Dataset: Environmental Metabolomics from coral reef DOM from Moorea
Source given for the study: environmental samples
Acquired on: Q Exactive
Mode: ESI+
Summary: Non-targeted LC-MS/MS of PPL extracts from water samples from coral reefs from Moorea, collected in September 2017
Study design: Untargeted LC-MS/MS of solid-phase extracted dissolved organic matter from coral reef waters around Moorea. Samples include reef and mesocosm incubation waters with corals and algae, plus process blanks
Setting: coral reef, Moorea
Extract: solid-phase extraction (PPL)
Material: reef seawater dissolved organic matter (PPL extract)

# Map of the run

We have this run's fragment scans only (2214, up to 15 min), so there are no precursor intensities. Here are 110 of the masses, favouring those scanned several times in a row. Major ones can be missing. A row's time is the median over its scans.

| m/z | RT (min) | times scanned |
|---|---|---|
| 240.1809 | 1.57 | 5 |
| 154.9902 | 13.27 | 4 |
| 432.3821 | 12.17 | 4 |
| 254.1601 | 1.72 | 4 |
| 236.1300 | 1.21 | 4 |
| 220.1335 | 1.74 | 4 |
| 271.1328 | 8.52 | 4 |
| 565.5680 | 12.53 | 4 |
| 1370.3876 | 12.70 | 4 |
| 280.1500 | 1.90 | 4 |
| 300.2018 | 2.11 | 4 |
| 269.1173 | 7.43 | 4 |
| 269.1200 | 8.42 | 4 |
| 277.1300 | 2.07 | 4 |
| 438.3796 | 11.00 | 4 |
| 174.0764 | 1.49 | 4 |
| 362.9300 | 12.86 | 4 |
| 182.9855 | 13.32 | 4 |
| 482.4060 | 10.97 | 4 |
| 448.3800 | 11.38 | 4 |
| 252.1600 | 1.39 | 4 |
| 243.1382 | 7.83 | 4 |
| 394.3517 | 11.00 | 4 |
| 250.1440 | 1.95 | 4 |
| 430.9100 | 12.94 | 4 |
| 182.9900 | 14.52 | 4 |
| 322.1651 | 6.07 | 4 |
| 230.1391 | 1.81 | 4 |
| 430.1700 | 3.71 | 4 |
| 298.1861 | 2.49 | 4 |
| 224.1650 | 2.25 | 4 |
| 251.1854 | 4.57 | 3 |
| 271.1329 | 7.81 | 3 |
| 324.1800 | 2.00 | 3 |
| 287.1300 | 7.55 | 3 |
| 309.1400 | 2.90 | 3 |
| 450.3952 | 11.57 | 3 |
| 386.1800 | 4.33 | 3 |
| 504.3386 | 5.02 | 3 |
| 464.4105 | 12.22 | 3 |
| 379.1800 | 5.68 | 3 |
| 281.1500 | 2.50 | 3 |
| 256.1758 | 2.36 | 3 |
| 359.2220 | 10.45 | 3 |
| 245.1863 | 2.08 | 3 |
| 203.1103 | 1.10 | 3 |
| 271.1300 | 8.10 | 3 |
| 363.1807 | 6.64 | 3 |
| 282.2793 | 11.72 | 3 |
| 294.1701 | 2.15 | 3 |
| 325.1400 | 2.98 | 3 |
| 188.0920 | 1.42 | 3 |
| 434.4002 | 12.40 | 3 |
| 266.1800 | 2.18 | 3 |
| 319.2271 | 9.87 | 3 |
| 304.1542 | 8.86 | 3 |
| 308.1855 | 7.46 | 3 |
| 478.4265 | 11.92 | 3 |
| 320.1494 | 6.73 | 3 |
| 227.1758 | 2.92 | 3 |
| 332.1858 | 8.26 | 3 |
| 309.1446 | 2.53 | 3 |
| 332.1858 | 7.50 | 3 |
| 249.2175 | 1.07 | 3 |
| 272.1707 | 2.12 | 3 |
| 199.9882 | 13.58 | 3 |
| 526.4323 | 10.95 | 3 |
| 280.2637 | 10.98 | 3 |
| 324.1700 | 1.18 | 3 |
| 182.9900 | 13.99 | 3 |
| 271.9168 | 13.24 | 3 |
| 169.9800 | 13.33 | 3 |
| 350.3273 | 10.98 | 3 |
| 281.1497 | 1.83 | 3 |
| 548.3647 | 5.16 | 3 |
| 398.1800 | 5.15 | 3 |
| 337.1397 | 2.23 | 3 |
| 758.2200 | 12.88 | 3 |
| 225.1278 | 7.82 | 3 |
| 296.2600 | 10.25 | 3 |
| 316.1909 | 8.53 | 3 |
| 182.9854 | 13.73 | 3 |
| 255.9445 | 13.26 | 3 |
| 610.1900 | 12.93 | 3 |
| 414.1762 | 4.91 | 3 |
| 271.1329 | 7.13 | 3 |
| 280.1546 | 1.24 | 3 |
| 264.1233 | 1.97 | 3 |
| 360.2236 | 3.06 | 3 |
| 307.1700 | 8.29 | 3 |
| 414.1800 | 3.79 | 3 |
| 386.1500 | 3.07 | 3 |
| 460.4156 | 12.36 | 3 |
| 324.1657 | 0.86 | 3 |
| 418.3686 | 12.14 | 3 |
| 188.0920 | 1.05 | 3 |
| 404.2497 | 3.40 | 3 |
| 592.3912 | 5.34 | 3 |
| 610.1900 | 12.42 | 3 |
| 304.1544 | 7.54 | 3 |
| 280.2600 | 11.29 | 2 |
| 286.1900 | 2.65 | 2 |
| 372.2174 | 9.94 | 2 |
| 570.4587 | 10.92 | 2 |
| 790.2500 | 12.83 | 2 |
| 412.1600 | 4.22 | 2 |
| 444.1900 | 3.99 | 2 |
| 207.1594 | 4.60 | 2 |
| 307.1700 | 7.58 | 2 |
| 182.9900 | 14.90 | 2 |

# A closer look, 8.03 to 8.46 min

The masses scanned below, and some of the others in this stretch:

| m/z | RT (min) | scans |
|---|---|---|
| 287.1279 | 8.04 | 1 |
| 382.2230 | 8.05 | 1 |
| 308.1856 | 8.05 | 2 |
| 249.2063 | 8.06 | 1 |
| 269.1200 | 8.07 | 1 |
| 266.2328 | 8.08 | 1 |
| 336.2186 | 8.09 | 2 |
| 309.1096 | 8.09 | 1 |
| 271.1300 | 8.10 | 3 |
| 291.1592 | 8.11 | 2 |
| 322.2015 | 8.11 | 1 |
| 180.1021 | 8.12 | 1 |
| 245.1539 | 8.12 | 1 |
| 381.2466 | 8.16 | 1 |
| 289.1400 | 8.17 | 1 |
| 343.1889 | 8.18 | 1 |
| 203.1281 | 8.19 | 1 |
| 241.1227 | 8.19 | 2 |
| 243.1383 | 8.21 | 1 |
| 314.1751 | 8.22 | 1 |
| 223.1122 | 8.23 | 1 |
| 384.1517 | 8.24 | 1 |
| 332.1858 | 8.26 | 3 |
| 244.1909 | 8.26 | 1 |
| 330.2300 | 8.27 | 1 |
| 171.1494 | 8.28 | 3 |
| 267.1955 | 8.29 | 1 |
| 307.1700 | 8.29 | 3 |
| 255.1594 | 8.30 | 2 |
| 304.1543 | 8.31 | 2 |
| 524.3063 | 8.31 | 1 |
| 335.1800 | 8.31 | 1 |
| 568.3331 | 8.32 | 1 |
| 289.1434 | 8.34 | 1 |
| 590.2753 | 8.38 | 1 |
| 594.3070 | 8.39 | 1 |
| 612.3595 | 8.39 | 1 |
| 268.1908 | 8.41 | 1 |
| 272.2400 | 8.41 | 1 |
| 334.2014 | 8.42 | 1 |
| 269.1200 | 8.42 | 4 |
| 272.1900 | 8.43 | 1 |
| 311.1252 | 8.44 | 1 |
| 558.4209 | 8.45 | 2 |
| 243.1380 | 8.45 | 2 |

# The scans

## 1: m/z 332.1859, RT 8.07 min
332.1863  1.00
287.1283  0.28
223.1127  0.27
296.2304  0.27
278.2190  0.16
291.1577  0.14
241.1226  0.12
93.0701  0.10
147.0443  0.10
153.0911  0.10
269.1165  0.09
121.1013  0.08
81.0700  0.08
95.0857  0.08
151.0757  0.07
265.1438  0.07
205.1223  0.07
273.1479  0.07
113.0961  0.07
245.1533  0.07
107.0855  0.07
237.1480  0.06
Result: The ion is C19H26NO4+.
Peaks: 332.1863 C19H26NO4+ (precursor); 287.1283 C17H19O4+ (loss of C2H7N); 265.1438 C15H21O4+ (loss of C4H5N); 245.1533 C16H21O2+ (loss of C3H5NO2); 241.1226 C16H17O2+ (loss of C3H9NO2); 237.1480 C14H21O3+ (loss of C5H5NO); 223.1127 C16H15O+; 205.1223 C13H17O2+; 153.0911 C9H13O2+; 151.0757 C9H11O2+; 147.0443 C9H7O2+; 121.1013 C9H13+; 113.0961 C7H13O+; 107.0855 C8H11+; 95.0857 C7H11+; 93.0701 C7H9+; 81.0700 C6H9+

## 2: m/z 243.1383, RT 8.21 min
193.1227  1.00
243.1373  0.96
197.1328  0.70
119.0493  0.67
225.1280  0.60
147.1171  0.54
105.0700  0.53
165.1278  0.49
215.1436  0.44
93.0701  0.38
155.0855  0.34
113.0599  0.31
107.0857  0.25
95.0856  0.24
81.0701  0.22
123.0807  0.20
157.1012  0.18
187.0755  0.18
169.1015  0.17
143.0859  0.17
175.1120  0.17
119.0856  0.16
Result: The ion is C16H19O2+.
Peaks: 243.1373 C16H19O2+ (precursor); 225.1280 C16H17O+ (loss of H2O); 215.1436 C15H19O+ (loss of CO); 197.1328 C15H17+ (loss of CH2O2); 193.1227 C12H17O2+ (loss of C4H2); 187.0755 C12H11O2+ (loss of C4H8); 175.1120 C12H15O+ (loss of C4H4O); 169.1015 C13H13+ (loss of C3H6O2); 157.1012 C12H13+ (loss of C4H6O2); 155.0855 C12H11+ (loss of C4H8O2); 147.1171 C11H15+ (loss of C5H4O2); 143.0859 C11H11+; 123.0807 C8H11O+; 119.0856 C9H11+; 119.0493 C8H7O+; 113.0599 C6H9O2+; 107.0857 C8H11+; 105.0700 C8H9+; 95.0856 C7H11+; 93.0701 C7H9+; 81.0701 C6H9+

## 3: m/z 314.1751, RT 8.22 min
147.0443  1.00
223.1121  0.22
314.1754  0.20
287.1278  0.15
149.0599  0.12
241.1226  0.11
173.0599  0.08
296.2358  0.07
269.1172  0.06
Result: The ion is C19H24NO3+.
Peaks: 314.1754 C19H24NO3+ (precursor); 269.1172 C17H17O3+ (loss of C2H7N); 241.1226 C16H17O2+ (loss of C3H7NO); 223.1121 C16H15O+ (loss of C3H9NO2); 173.0599 C11H9O2+; 149.0599 C9H9O2+; 147.0443 C9H7O2+

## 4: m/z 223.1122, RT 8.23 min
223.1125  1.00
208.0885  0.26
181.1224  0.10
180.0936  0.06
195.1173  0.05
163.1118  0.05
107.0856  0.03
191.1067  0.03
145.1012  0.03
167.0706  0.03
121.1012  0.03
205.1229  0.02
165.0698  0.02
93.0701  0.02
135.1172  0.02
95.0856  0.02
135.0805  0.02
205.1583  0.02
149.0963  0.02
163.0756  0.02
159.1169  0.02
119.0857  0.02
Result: The ion is C16H15O+.
Peaks: 223.1125 C16H15O+ (precursor); 208.0885 C15H12O+•; 195.1173 C15H15+ (loss of CO); 180.0936 C14H12+•; 165.0698 C13H9+ (loss of C3H6O); 135.0805 C9H11O+ (loss of C7H4); 119.0857 C9H11+; 107.0856 C8H11+; 93.0701 C7H9+

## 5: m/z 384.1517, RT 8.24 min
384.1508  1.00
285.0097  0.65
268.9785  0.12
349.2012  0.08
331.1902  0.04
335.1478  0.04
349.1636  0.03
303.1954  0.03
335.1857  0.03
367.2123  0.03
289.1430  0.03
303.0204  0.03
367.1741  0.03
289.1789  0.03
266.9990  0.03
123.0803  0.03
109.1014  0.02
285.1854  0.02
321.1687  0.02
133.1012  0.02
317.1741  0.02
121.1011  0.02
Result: Reads as siloxane background ion.

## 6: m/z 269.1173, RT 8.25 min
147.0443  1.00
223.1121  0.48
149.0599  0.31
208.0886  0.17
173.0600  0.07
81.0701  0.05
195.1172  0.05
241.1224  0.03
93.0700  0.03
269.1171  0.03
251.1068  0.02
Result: The ion is C17H17O3+.
Peaks: 269.1171 C17H17O3+ (precursor); 223.1121 C16H15O+ (loss of CH2O2); 208.0886 C15H12O+•; 195.1172 C15H15+ (loss of C2H2O3); 173.0600 C11H9O2+ (loss of C6H8O); 149.0599 C9H9O2+; 147.0443 C9H7O2+; 81.0701 C6H9+

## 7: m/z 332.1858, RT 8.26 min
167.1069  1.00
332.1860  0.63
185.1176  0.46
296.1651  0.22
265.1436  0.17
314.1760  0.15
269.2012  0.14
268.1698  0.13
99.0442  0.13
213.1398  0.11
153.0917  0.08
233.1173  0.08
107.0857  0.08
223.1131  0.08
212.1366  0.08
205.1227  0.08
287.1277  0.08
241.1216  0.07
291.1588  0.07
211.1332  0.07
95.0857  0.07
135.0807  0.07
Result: The ion is C19H26NO4+.
Peaks: 332.1860 C19H26NO4+ (precursor); 314.1760 C19H24NO3+ (loss of H2O); 296.1651 C19H22NO2+ (loss of 2 H2O); 291.1588 C17H23O4+ (loss of C2H3N); 287.1277 C17H19O4+ (loss of C2H7N); 268.1698 C18H22NO+ (loss of CH2O2 + H2O); 265.1436 C15H21O4+ (loss of C4H5N); 233.1173 C14H17O3+ (loss of C5H9NO); 223.1131 C16H15O+; 211.1332 C12H19O3+; 205.1227 C13H17O2+; 185.1176 C10H17O3+; 167.1069 C10H15O2+; 153.0917 C9H13O2+; 135.0807 C9H11O+; 107.0857 C8H11+; 99.0442 C5H7O2+; 95.0857 C7H11+

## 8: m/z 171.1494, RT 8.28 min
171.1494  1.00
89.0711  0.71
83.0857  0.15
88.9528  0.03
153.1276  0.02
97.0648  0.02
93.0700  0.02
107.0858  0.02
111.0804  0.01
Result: Ion C9H19N2O+, likely [M+H]+ of C9H18N2O; structure open.
Peaks: 171.1494 C9H19N2O+ (precursor); 89.0711 C3H9N2O+ (loss of C6H10); 83.0857 C6H11+ (loss of C3H8N2O)

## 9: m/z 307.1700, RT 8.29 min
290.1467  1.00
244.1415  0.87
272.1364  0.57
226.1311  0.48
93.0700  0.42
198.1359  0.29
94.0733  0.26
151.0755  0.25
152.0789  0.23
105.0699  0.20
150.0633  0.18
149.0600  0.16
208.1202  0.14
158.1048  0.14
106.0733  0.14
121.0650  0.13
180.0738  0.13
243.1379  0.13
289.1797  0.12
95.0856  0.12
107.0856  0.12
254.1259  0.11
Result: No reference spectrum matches. No confident formula. Fragments with one fitting formula: 121.0650 C8H9O+, 107.0856 C8H11+, 105.0699 C8H9+, 95.0856 C7H11+, 93.0700 C7H9+.

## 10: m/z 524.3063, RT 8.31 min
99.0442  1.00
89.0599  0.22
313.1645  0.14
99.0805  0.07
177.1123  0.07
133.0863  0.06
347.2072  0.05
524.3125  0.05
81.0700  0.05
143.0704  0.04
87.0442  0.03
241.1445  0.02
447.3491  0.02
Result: Ion C24H46NO11+, likely [M+NH4]+ of C24H42O11; structure open. Likely class: Organooxygen compounds.
Peaks: 524.3125 C24H46NO11+ (precursor); 347.2072 C17H31O7+; 177.1123 C8H17O4+; 143.0704 C7H11O3+; 133.0863 C6H13O3+; 99.0805 C6H11O+; 99.0442 C5H7O2+; 89.0599 C4H9O2+; 81.0700 C6H9+

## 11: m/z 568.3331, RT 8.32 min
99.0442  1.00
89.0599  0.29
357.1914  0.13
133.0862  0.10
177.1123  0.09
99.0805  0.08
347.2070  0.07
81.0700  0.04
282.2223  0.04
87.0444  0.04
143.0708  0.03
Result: Ion C26H50NO12+, likely [M+NH4]+ of C26H46O12; structure open.
Peaks: 347.2070 C17H31O7+; 282.2223 C20H28N+; 177.1123 C8H17O4+; 133.0862 C6H13O3+; 99.0805 C6H11O+; 99.0442 C5H7O2+; 89.0599 C4H9O2+; 87.0444 C4H7O2+; 81.0700 C6H9+

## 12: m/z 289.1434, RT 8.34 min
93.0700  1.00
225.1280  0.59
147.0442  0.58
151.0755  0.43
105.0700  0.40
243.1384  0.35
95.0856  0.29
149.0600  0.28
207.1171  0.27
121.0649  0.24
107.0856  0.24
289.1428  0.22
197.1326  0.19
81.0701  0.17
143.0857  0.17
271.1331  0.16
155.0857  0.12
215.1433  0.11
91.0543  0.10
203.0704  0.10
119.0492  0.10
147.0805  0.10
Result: The ion is C17H21O4+.
Peaks: 289.1428 C17H21O4+ (precursor); 271.1331 C17H19O3+ (loss of H2O); 243.1384 C16H19O2+ (loss of CH2O2); 225.1280 C16H17O+ (loss of CH2O2 + H2O); 215.1433 C15H19O+ (loss of C2H2O3); 207.1171 C16H15+; 203.0704 C12H11O3+ (loss of C5H10O); 197.1326 C15H17+ (loss of C2H4O4); 155.0857 C12H11+; 151.0755 C9H11O2+; 149.0600 C9H9O2+; 147.0805 C10H11O+; 147.0442 C9H7O2+; 143.0857 C11H11+; 121.0649 C8H9O+; 119.0492 C8H7O+; 107.0856 C8H11+; 105.0700 C8H9+; 95.0856 C7H11+; 93.0700 C7H9+; 91.0543 C7H7+; 81.0701 C6H9+

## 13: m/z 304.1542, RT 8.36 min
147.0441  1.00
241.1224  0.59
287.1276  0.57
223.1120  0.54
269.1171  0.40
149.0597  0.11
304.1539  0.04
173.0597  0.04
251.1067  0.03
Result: The ion is C17H22NO4+.
Peaks: 304.1539 C17H22NO4+ (precursor); 287.1276 C17H19O4+ (loss of NH3); 269.1171 C17H17O3+ (loss of H2O + NH3); 241.1224 C16H17O2+ (loss of CH5NO2); 223.1120 C16H15O+; 173.0597 C11H9O2+; 149.0597 C9H9O2+; 147.0441 C9H7O2+

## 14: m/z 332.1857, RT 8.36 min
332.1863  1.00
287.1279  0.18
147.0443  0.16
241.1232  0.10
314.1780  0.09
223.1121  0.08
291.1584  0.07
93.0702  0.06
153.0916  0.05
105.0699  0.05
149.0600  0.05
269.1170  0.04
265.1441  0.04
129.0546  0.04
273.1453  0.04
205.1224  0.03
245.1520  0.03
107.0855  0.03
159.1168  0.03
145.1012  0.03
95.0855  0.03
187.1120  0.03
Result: Tentative composition C19H26NO4+.
Peaks: 332.1863 C19H26NO4+ (precursor); 287.1279 C17H19O4+ (loss of C2H7N); 269.1170 C17H17O3+; 265.1441 C15H21O4+ (loss of C4H5N); 241.1232 C16H17O2+ (loss of C3H9NO2); 223.1121 C16H15O+; 205.1224 C13H17O2+; 187.1120 C13H15O+; 159.1168 C12H15+; 153.0916 C9H13O2+; 149.0600 C9H9O2+; 147.0443 C9H7O2+; 145.1012 C11H13+; 129.0546 C6H9O3+; 107.0855 C8H11+; 105.0699 C8H9+; 95.0855 C7H11+; 93.0702 C7H9+

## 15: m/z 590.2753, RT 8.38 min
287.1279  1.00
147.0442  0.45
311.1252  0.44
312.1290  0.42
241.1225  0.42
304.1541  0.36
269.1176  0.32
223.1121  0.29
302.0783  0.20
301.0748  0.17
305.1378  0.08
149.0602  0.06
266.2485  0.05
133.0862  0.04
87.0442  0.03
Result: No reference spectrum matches. Ranked ion formulas (unconfirmed): C26H44N3O10S+ 0.38.

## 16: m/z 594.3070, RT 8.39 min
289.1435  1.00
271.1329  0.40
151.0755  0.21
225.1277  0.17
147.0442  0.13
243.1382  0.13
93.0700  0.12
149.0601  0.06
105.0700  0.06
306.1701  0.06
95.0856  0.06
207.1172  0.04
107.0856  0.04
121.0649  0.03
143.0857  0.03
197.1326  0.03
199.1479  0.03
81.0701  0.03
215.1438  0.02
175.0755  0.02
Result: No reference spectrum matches. Ranked ion formulas (unconfirmed): C34H44NO8+ 0.75. Assuming C34H44NO8+: assigned product ions: 306.1701 C17H24NO4+, 289.1435 C17H21O4+, 271.1329 C17H19O3+, 243.1382 C16H19O2+, 225.1277 C16H17O+, 207.1172 C16H15+, 151.0755 C9H11O2+, 149.0601 C9H9O2+, 147.0442 C9H7O2+, 107.0856 C8H11+, 105.0700 C8H9+, 95.0856 C7H11+, 93.0700 C7H9+.

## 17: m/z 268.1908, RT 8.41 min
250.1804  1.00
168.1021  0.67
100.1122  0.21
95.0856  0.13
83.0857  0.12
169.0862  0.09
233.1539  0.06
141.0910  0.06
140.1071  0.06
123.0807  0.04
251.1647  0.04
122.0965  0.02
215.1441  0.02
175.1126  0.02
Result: The ion is C15H26NO3+.
Peaks: 250.1804 C15H24NO2+ (loss of H2O); 233.1539 C15H21O2+ (loss of H2O + NH3); 169.0862 C9H13O3+ (loss of C6H13N); 168.1021 C9H14NO2+; 141.0910 C8H13O2+; 140.1071 C8H14NO+; 100.1122 C6H14N+; 95.0856 C7H11+; 83.0857 C6H11+

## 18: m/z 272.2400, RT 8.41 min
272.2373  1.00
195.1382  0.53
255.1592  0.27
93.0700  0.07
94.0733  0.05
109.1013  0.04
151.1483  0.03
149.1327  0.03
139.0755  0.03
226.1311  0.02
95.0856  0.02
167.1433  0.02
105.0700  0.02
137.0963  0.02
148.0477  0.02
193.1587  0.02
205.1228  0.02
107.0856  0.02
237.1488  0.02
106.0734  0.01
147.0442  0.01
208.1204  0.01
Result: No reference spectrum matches. No confident formula.

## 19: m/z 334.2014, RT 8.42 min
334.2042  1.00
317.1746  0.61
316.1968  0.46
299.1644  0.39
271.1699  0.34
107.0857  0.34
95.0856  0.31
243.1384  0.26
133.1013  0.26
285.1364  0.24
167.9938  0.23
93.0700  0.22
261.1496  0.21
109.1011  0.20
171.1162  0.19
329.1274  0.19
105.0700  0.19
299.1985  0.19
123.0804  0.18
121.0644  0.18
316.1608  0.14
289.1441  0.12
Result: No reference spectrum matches. No confident formula. Precursor loses NH3 to 317.1746, H2O + NH3 to 299.1644, C2H7N to 289.1441, C3H9NO2 to 243.1384. Fragments with one fitting formula: 133.1013 C10H13+, 123.0804 C8H11O+, 109.1011 C8H13+, 107.0857 C8H11+, 105.0700 C8H9+, 95.0856 C7H11+, 93.0700 C7H9+.

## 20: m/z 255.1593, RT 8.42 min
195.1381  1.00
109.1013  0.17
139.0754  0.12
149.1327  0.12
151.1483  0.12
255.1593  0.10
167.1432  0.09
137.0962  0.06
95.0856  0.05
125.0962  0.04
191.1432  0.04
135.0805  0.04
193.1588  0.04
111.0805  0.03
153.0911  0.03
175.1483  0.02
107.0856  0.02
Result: The ion is C14H23O4+.
Peaks: 255.1593 C14H23O4+ (precursor); 195.1381 C12H19O2+ (loss of C2H4O2); 191.1432 C13H19O+ (loss of CH2O2 + H2O); 167.1432 C11H19O+ (loss of C3H4O3); 151.1483 C11H19+; 149.1327 C11H17+; 139.0754 C8H11O2+; 137.0962 C9H13O+; 125.0962 C8H13O+; 109.1013 C8H13+; 95.0856 C7H11+

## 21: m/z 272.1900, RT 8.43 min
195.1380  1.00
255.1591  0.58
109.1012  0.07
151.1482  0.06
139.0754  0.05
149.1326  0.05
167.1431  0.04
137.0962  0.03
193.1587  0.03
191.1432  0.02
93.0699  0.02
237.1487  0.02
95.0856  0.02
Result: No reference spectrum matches. No confident formula. Fragments with one fitting formula: 151.1482 C11H19+, 149.1326 C11H17+, 109.1012 C8H13+.

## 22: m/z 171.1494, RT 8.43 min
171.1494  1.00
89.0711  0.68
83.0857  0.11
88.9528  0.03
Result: Ion C9H19N2O+, likely [M+H]+ of C9H18N2O; structure open.
Candidates for C9H18N2O [M+H]+, with the chance of each: 2-amino-N-cyclohexylpropanamide, CC(N)C(=O)NC1CCCCC1, p=8%; 2-(methylamino)-N-(1-methylcyclopentyl)acetamide, CNCC(=O)NC1(C)CCCC1, p=4%; 1-Cyclohexyl-3-ethylurea, CCNC(=O)NC1CCCCC1, p=4%; other, p=84%
Peaks: 171.1494 C9H19N2O+ (precursor); 89.0711 C3H9N2O+ (loss of C6H10); 83.0857 C6H11+ (loss of C3H8N2O)

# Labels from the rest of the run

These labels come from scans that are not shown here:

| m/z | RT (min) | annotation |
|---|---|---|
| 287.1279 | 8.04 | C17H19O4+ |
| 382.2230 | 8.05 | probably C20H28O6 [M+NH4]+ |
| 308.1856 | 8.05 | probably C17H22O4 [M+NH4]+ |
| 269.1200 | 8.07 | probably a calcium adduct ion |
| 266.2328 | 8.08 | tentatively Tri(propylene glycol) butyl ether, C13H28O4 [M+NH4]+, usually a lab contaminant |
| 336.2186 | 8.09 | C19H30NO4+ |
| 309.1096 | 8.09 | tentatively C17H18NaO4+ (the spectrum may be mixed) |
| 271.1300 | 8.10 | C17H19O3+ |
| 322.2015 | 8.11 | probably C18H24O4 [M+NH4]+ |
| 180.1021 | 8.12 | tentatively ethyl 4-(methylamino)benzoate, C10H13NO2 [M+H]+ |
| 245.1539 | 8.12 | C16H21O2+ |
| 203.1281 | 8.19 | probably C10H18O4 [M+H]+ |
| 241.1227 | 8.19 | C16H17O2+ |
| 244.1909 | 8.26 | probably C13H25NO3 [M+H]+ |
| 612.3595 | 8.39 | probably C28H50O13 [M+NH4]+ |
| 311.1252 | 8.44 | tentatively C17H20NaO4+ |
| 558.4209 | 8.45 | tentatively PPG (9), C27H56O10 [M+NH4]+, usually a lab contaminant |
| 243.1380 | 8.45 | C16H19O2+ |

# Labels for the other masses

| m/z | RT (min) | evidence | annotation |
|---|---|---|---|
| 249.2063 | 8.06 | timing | probably [M+H]+ of the molecule that gives 266.2328 (tentatively Tri(propylene glycol) butyl ether), usually a lab contaminant |
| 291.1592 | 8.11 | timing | probably [M+H]+ of the molecule that gives 308.1856 (C17H22O4) |
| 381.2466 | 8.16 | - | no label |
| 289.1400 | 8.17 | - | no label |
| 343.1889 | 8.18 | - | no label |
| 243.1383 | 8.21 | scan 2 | C16H19O2+ |
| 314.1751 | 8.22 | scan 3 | C19H24NO3+ |
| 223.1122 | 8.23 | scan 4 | C16H15O+ |
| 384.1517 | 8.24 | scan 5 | probably a siloxane background ion |
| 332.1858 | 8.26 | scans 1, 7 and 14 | C19H26NO4+ |
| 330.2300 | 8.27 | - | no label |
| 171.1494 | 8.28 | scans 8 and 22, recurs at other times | probably C9H18N2O [M+H]+ (perhaps background, or a peak's tail) |
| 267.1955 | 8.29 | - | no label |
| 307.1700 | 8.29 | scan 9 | no label |
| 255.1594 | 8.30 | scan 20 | C14H23O4+ |
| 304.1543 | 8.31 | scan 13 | C17H22NO4+ |
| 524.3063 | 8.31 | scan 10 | probably C24H42O11 [M+NH4]+ |
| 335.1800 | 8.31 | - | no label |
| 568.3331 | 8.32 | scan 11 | probably C26H46O12 [M+NH4]+ |
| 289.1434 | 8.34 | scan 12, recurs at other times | C17H21O4+ (perhaps background, or a peak's tail) |
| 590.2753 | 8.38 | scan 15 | no label |
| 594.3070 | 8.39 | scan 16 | no label |
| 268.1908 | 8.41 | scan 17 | C15H26NO3+ |
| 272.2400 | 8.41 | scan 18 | no label |
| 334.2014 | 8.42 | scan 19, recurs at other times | no label (perhaps background, or a peak's tail) |
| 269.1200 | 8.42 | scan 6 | C17H17O3+ |
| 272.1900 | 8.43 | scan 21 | no label |

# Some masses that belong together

- At 8.05 min, 2 masses probably come from one molecule, C17H22O4: 308.1856 [M+NH4]+ and 291.1592 [M+H]+.
- At 8.08 min, 2 masses probably come from one molecule, tentatively Tri(propylene glycol) butyl ether (C13H28O4), usually a lab contaminant: 266.2328 [M+NH4]+ and 249.2063 [M+H]+.